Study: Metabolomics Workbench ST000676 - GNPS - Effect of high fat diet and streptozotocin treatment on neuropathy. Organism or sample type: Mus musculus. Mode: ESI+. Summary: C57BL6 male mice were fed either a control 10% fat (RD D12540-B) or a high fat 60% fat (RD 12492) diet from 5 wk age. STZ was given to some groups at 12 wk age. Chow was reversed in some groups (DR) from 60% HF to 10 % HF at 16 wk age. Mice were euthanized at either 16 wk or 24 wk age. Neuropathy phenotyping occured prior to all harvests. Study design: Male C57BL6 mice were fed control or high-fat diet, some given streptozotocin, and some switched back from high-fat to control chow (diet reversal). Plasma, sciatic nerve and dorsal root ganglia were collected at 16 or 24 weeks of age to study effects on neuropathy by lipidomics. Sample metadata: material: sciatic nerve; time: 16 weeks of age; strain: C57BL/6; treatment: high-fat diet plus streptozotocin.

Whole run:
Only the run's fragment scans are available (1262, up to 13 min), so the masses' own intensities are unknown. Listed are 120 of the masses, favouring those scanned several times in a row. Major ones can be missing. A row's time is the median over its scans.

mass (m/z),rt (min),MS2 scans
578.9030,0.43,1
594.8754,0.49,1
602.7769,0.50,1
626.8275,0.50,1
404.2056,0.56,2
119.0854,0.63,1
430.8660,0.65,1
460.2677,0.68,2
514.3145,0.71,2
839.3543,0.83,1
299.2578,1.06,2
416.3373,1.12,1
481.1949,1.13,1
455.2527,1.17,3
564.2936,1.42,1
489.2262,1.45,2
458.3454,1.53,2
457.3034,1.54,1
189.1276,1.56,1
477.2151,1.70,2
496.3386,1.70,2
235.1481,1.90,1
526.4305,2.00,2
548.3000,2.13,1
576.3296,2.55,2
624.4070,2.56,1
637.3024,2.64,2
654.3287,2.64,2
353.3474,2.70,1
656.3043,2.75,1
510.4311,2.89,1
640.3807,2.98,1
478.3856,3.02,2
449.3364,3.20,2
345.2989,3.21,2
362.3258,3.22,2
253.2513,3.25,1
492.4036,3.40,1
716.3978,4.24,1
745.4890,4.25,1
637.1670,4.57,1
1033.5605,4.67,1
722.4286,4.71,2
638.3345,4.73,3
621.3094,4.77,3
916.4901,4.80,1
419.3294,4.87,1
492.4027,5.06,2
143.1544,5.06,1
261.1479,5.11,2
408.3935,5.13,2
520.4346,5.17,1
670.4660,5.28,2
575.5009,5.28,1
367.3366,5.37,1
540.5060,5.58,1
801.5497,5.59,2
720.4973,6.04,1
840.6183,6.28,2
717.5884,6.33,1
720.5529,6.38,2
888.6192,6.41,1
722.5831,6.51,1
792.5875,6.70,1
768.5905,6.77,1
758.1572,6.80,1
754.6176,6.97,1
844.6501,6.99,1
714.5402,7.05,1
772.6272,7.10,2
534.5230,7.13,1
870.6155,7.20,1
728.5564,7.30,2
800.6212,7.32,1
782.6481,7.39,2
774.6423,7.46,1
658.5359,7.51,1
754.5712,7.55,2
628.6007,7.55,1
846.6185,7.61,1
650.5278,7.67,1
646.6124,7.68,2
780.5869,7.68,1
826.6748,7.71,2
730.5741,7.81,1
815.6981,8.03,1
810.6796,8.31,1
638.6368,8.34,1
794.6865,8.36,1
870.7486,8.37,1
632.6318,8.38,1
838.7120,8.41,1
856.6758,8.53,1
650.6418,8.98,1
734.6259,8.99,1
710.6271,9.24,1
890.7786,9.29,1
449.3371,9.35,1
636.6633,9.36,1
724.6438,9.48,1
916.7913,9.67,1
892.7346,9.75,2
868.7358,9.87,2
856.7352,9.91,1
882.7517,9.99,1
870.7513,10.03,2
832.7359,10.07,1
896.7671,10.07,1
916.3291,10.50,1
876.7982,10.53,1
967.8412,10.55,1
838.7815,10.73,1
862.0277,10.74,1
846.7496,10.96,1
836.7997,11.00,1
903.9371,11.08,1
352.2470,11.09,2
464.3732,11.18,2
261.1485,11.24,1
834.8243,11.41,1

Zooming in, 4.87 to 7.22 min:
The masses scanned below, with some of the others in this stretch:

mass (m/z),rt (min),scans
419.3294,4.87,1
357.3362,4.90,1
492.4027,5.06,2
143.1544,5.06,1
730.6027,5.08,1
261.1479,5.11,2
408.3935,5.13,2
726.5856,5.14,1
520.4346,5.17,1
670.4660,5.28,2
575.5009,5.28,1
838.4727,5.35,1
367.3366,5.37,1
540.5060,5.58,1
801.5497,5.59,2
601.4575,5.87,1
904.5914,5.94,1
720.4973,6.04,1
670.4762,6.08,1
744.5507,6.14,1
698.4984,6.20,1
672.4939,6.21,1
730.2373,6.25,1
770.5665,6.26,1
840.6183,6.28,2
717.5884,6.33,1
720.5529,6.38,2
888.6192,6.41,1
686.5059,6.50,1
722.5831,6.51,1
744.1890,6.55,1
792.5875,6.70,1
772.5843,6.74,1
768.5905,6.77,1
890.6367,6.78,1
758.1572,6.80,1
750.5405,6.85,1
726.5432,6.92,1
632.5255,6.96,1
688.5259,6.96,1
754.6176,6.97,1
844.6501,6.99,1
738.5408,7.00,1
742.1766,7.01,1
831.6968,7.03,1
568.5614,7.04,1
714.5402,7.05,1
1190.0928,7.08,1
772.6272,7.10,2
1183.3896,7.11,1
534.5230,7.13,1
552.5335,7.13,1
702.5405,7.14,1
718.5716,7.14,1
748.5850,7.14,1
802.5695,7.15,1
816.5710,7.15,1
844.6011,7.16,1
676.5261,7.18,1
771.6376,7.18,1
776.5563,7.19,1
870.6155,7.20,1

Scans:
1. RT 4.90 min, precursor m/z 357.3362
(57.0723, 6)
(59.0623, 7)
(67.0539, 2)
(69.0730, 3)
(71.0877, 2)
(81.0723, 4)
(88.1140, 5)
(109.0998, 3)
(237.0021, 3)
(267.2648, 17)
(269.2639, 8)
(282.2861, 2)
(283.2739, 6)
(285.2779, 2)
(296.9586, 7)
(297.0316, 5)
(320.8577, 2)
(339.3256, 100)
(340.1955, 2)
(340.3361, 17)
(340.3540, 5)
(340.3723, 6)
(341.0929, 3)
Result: Composition C22H45O3+; not identified further. Confidence 0.91.
Fragment ions:
339.3256: C22H43O2+

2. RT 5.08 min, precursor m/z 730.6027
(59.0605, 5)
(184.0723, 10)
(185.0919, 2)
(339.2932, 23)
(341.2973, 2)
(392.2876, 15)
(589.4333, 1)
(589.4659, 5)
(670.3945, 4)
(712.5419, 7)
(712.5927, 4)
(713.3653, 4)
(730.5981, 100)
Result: Mass differences fit H2O to 712.5927. Small ions: 59.0605 C2H7N2+. Formula: undetermined. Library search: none.

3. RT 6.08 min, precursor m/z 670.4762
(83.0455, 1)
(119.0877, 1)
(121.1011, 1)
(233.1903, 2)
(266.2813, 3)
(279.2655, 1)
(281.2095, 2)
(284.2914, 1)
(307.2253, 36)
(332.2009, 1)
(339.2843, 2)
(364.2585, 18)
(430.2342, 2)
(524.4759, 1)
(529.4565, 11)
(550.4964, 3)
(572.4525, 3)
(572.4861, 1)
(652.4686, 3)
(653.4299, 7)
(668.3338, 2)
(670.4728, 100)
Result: Level 3: related to PE O-34:4, with -C2H4 (-28.0313 Da). That gives C37H68NO7P ([M+H]+). The formula is firmer than the structure.
Fragment ions:
121.1011: C9H13+
233.1903: C16H25O+
307.2253: C19H31O3+
364.2585: C18H39NO4P+
670.4728: precursor

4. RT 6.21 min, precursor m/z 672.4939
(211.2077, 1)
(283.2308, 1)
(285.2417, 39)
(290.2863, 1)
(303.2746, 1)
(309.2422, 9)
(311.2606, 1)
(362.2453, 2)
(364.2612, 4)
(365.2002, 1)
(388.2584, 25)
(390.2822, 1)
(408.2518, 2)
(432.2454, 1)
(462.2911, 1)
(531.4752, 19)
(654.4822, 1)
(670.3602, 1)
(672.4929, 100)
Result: Likely formula C37H70NO7P ([M+H]+, ion C37H71NO7P+). Confidence 0.95.
Fragment ions:
285.2417: C17H33O3+
309.2422: C19H33O3+
388.2584: C20H39NO4P+
408.2518: C19H39NO6P+
531.4752: C35H63O3+
672.4929: precursor

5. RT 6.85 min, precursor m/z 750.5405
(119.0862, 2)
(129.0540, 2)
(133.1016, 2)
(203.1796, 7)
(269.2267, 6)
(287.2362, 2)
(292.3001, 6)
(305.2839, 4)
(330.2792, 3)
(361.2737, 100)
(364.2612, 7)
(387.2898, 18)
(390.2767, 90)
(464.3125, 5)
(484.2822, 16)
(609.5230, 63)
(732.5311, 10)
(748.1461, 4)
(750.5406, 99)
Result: Likely formula C43H76NO7P ([M+H]+, ion C43H77NO7P+). Confidence 0.99. Likely class: Glycerophospholipids.
Fragment ions:
203.1796: C15H23+
269.2267: C20H29+
292.3001: C20H38N+
361.2737: C23H37O3+
387.2898: C25H39O3+
464.3125: C23H47NO6P+
484.2822: C25H43NO6P+
609.5230: C41H69O3+
732.5311: C43H75NO6P+
750.5406: precursor

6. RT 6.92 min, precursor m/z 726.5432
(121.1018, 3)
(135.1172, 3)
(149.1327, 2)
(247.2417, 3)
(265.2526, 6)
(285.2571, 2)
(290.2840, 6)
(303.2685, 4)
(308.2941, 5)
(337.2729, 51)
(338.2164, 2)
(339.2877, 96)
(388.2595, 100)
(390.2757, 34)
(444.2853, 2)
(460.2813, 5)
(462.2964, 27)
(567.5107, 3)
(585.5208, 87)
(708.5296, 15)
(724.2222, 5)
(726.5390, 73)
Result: Likely formula C41H76NO7P ([M+H]+, ion C41H77NO7P+). Confidence 0.99. Likely class: Glycerophospholipids.
Fragment ions:
265.2526: C18H33O+
290.2840: C20H36N+
303.2685: C21H35O+
308.2941: C20H38NO+
337.2729: C21H37O3+
339.2877: C21H39O3+
388.2595: C20H39NO4P+
390.2757: C20H41NO4P+
460.2813: C23H43NO6P+
462.2964: C23H45NO6P+
585.5208: C39H69O3+
708.5296: C41H75NO6P+
726.5390: precursor

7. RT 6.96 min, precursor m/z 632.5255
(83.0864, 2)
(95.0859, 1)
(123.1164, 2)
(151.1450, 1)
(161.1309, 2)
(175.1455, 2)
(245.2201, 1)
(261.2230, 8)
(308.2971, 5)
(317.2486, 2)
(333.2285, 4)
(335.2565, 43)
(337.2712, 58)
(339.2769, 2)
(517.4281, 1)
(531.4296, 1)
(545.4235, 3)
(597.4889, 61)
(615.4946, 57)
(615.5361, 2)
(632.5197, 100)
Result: The fragments point to diacylglycerol: DG 18:2_18:3, C39H66O5, [M+NH4]+.
Fragment ions:
335.2565: C21H35O3+
337.2712: C21H37O3+
597.4889: C39H65O4+
615.4946: C39H67O5+
632.5197: precursor

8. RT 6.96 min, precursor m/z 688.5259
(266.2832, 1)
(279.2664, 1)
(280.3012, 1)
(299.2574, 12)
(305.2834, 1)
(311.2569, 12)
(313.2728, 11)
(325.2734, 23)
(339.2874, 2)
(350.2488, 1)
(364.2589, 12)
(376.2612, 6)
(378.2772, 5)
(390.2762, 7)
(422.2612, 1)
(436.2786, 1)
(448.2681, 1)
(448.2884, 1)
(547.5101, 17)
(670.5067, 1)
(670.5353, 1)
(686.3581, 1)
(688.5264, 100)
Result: Likely formula C38H74NO7P ([M+H]+, ion C38H75NO7P+). Confidence 1.00.
Fragment ions:
279.2664: C19H35O+
299.2574: C18H35O3+
311.2569: C19H35O3+
313.2728: C19H37O3+
325.2734: C20H37O3+
339.2874: C21H39O3+
350.2488: C24H32NO+
364.2589: C18H39NO4P+
390.2762: C20H41NO4P+
547.5101: C36H67O3+
688.5264: precursor

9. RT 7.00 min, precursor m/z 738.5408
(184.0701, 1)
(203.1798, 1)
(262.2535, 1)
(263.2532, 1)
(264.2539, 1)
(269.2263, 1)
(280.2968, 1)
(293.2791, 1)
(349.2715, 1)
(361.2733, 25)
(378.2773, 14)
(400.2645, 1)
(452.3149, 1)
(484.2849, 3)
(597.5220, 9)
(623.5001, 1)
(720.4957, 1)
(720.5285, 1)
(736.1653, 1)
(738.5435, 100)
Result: Likely formula C42H76NO7P ([M+H]+, ion C42H77NO7P+). Confidence 0.99. Likely class: Glycerophospholipids.
Fragment ions:
262.2535: C18H32N+
269.2263: C20H29+
361.2733: C23H37O3+
597.5220: C40H69O3+
738.5435: precursor

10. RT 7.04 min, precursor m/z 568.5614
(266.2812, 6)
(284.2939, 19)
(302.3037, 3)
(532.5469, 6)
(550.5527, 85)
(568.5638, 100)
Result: Lipid Cer 36:0;O2 (C36H73NO3, [M+H]+), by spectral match.
Fragment ions:
284.2939: C18H38NO+
302.3037: C18H40NO2+
532.5469: C36H70NO+
550.5527: C36H72NO2+
568.5638: precursor

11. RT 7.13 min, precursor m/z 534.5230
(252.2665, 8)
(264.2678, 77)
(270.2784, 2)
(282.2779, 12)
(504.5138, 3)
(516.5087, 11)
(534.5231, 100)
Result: Composition C35H68NO2+; not identified further. Confidence 1.00.
Fragment ions:
264.2678: C18H34N+
282.2779: C18H36NO+
504.5138: C34H66NO+
534.5231: precursor

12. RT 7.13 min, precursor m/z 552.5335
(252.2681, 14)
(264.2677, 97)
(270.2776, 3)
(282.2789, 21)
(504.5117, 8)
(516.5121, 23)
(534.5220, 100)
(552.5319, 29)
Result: Cer 18:1;O2/17:0, C35H69NO3, [M+H]+; ceramide by its class-specific fragments.
Fragment ions:
252.2681: C17H34N+
264.2677: C18H34N+
282.2789: C18H36NO+
504.5117: C34H66NO+
516.5121: C35H66NO+
534.5220: C35H68NO2+
552.5319: precursor

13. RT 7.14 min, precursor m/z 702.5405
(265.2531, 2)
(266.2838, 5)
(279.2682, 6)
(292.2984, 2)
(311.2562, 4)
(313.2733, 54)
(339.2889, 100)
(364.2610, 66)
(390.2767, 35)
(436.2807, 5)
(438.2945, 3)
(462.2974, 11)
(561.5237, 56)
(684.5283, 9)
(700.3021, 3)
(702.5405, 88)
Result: Likely formula C39H76NO7P ([M+H]+, ion C39H77NO7P+). Confidence 1.00. Likely class: Glycerophospholipids.
Fragment ions:
266.2838: C18H36N+
279.2682: C19H35O+
311.2562: C19H35O3+
313.2733: C19H37O3+
339.2889: C21H39O3+
390.2767: C20H41NO4P+
436.2807: C21H43NO6P+
462.2974: C23H45NO6P+
561.5237: C37H69O3+
684.5283: C39H75NO6P+
702.5405: precursor

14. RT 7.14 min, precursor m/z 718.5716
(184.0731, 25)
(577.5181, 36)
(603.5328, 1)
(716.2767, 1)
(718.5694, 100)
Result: Level 3: PC O-32:1 | C40H80NO7P | [M+H]+.
Fragment ions:
184.0731: C5H15NO4P+
577.5181: C37H69O4+
603.5328: C39H71O4+
718.5694: precursor

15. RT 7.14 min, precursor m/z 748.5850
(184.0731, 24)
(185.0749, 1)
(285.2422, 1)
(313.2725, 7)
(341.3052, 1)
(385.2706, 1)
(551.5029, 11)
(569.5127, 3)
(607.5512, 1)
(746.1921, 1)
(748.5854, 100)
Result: phosphatidylcholine; PC 33:0; C41H82NO8P; [M+H]+.
Fragment ions:
184.0731: C5H15NO4P+
285.2422: C17H33O3+
313.2725: C19H37O3+
341.3052: C21H41O3+
551.5029: C35H67O4+
569.5127: C35H69O5+
748.5854: precursor

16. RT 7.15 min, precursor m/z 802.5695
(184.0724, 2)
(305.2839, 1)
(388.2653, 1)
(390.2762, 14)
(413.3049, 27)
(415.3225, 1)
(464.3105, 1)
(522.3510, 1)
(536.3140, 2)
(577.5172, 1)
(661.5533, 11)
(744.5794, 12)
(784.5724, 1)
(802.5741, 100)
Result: Composition C47H81NO7P+; not identified further. Confidence 0.98.
Fragment ions:
184.0724: C5H15NO4P+
413.3049: C27H41O3+
536.3140: C29H47NO6P+
661.5533: C45H73O3+
802.5741: precursor

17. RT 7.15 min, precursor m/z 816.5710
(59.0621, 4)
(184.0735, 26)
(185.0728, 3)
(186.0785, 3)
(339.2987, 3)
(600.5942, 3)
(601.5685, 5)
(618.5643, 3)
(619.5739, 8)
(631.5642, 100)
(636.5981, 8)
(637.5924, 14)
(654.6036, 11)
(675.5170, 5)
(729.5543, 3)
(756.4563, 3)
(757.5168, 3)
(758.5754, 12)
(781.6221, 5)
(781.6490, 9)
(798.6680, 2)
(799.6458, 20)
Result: [M+H]+ of PS 38:2, C44H82NO10P (rule-based lipid annotation).
Fragment ions:
601.5685: C37H78O3P+
631.5642: C41H75O4+
654.6036: C40H80NO5+
675.5170: C41H71O7+

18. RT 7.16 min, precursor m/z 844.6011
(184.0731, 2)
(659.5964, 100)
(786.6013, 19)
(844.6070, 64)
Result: Likely formula C46H86NO10P ([M+H]+, ion C46H87NO10P+). Confidence 1.00. Likely class: Glycerophospholipids.
Fragment ions:
659.5964: C43H79O4+
786.6013: C44H85NO8P+
844.6070: precursor

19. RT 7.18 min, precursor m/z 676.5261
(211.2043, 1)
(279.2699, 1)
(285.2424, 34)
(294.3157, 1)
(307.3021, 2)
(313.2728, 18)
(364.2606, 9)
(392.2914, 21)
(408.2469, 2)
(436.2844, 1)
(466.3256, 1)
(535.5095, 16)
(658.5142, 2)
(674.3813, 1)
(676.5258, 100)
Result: Likely formula C37H74NO7P ([M+H]+, ion C37H75NO7P+). Confidence 1.00.
Fragment ions:
285.2424: C17H33O3+
294.3157: C20H40N+
313.2728: C19H37O3+
364.2606: C18H39NO4P+
392.2914: C20H43NO4P+
535.5095: C35H67O3+
658.5142: C37H73NO6P+
676.5258: precursor

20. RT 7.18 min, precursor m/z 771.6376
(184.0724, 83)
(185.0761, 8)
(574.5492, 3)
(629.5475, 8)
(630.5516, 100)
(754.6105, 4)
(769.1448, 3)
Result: Lipid: SM 39:2;O2 (C44H87N2O6P, [M+H]+).
Fragment ions:
184.0724: C5H15NO4P+
754.6105: C44H85NO6P+

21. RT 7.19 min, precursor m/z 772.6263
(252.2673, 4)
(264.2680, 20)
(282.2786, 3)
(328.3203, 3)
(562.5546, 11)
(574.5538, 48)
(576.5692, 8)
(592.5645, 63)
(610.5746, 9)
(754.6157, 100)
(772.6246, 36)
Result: [M+H]+ of HexCer 38:1;O3, C44H85NO9. Confidence 0.98.
Fragment ions:
252.2673: C17H34N+
264.2680: C18H34N+
562.5546: C37H72NO2+
574.5538: C38H72NO2+
576.5692: C38H74NO2+
592.5645: C38H74NO3+
610.5746: C38H76NO4+
754.6157: C44H84NO8+
772.6246: precursor

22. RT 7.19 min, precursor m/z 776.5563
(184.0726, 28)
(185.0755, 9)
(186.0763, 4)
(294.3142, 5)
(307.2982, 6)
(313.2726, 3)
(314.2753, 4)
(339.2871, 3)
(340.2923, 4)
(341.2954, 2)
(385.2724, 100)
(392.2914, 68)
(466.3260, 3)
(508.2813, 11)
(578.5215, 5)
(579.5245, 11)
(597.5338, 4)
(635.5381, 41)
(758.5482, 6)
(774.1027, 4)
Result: Composition C45H79NO7P+; not identified further. Confidence 0.98.
Fragment ions:
184.0726: C5H15NO4P+
294.3142: C20H40N+
307.2982: C21H39O+
392.2914: C20H43NO4P+
508.2813: C27H43NO6P+
597.5338: C37H74O3P+
635.5381: C43H71O3+
758.5482: C45H77NO6P+

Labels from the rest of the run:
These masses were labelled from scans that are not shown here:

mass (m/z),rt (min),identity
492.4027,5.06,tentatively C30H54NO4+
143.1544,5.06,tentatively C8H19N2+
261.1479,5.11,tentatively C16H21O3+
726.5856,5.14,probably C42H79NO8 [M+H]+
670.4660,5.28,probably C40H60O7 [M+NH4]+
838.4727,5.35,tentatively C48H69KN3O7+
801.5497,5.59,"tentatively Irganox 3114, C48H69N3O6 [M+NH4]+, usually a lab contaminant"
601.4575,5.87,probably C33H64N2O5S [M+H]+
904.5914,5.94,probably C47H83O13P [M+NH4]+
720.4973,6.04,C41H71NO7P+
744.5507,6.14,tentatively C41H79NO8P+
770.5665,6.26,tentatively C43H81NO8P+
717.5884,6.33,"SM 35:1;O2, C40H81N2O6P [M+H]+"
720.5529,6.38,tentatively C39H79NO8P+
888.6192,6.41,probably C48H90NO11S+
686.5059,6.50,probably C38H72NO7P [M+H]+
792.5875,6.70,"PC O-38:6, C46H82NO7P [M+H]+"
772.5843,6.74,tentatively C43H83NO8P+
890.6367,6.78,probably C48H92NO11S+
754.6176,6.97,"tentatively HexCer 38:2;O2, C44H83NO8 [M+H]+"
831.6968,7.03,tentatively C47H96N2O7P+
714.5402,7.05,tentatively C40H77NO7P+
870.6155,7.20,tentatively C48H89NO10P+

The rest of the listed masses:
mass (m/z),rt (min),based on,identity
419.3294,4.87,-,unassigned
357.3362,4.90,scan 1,C22H45O3+
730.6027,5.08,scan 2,unassigned
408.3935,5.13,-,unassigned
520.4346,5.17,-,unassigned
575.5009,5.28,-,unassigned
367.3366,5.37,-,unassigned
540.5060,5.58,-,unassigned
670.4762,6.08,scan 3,probably C37H68NO7P [M+H]+
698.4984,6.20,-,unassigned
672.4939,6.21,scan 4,probably C37H70NO7P [M+H]+
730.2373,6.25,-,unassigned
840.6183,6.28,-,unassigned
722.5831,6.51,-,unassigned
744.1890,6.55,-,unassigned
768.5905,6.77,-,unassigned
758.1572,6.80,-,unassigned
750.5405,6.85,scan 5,probably C43H76NO7P [M+H]+
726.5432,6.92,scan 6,probably C41H76NO7P [M+H]+
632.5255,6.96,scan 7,"DG 18:2_18:3, C39H66O5 [M+NH4]+"
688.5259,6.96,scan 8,probably C38H74NO7P [M+H]+
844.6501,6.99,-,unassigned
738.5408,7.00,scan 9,probably C42H76NO7P [M+H]+
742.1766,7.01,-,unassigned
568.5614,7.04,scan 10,"putatively Cer 36:0;O2, C36H73NO3 [M+H]+"
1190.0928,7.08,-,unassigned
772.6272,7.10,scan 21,"HexCer 38:1;O3, C44H85NO9 [M+H]+"
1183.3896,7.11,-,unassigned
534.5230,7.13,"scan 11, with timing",probably [M+H-H2O]+ of the molecule that gives 552.5335 (Cer 18:1;O2/17:0)
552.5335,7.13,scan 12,"Cer 18:1;O2/17:0, C35H69NO3 [M+H]+"
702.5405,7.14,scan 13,probably C39H76NO7P [M+H]+
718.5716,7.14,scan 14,"PC O-32:1, C40H80NO7P [M+H]+"
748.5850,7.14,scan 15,"PC 33:0, C41H82NO8P [M+H]+"
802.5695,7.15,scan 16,C47H81NO7P+
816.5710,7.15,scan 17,"PS 38:2, C44H82NO10P [M+H]+"
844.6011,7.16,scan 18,probably C46H86NO10P [M+H]+
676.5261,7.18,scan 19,probably C37H74NO7P [M+H]+
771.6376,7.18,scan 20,"SM 39:2;O2, C44H87N2O6P [M+H]+"
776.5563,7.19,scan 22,C45H79NO7P+

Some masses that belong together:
- At 7.13 min, 2 masses probably come from one molecule, Cer 18:1;O2/17:0 (C35H69NO3): 552.5335 [M+H]+ and 534.5230 [M+H-H2O]+.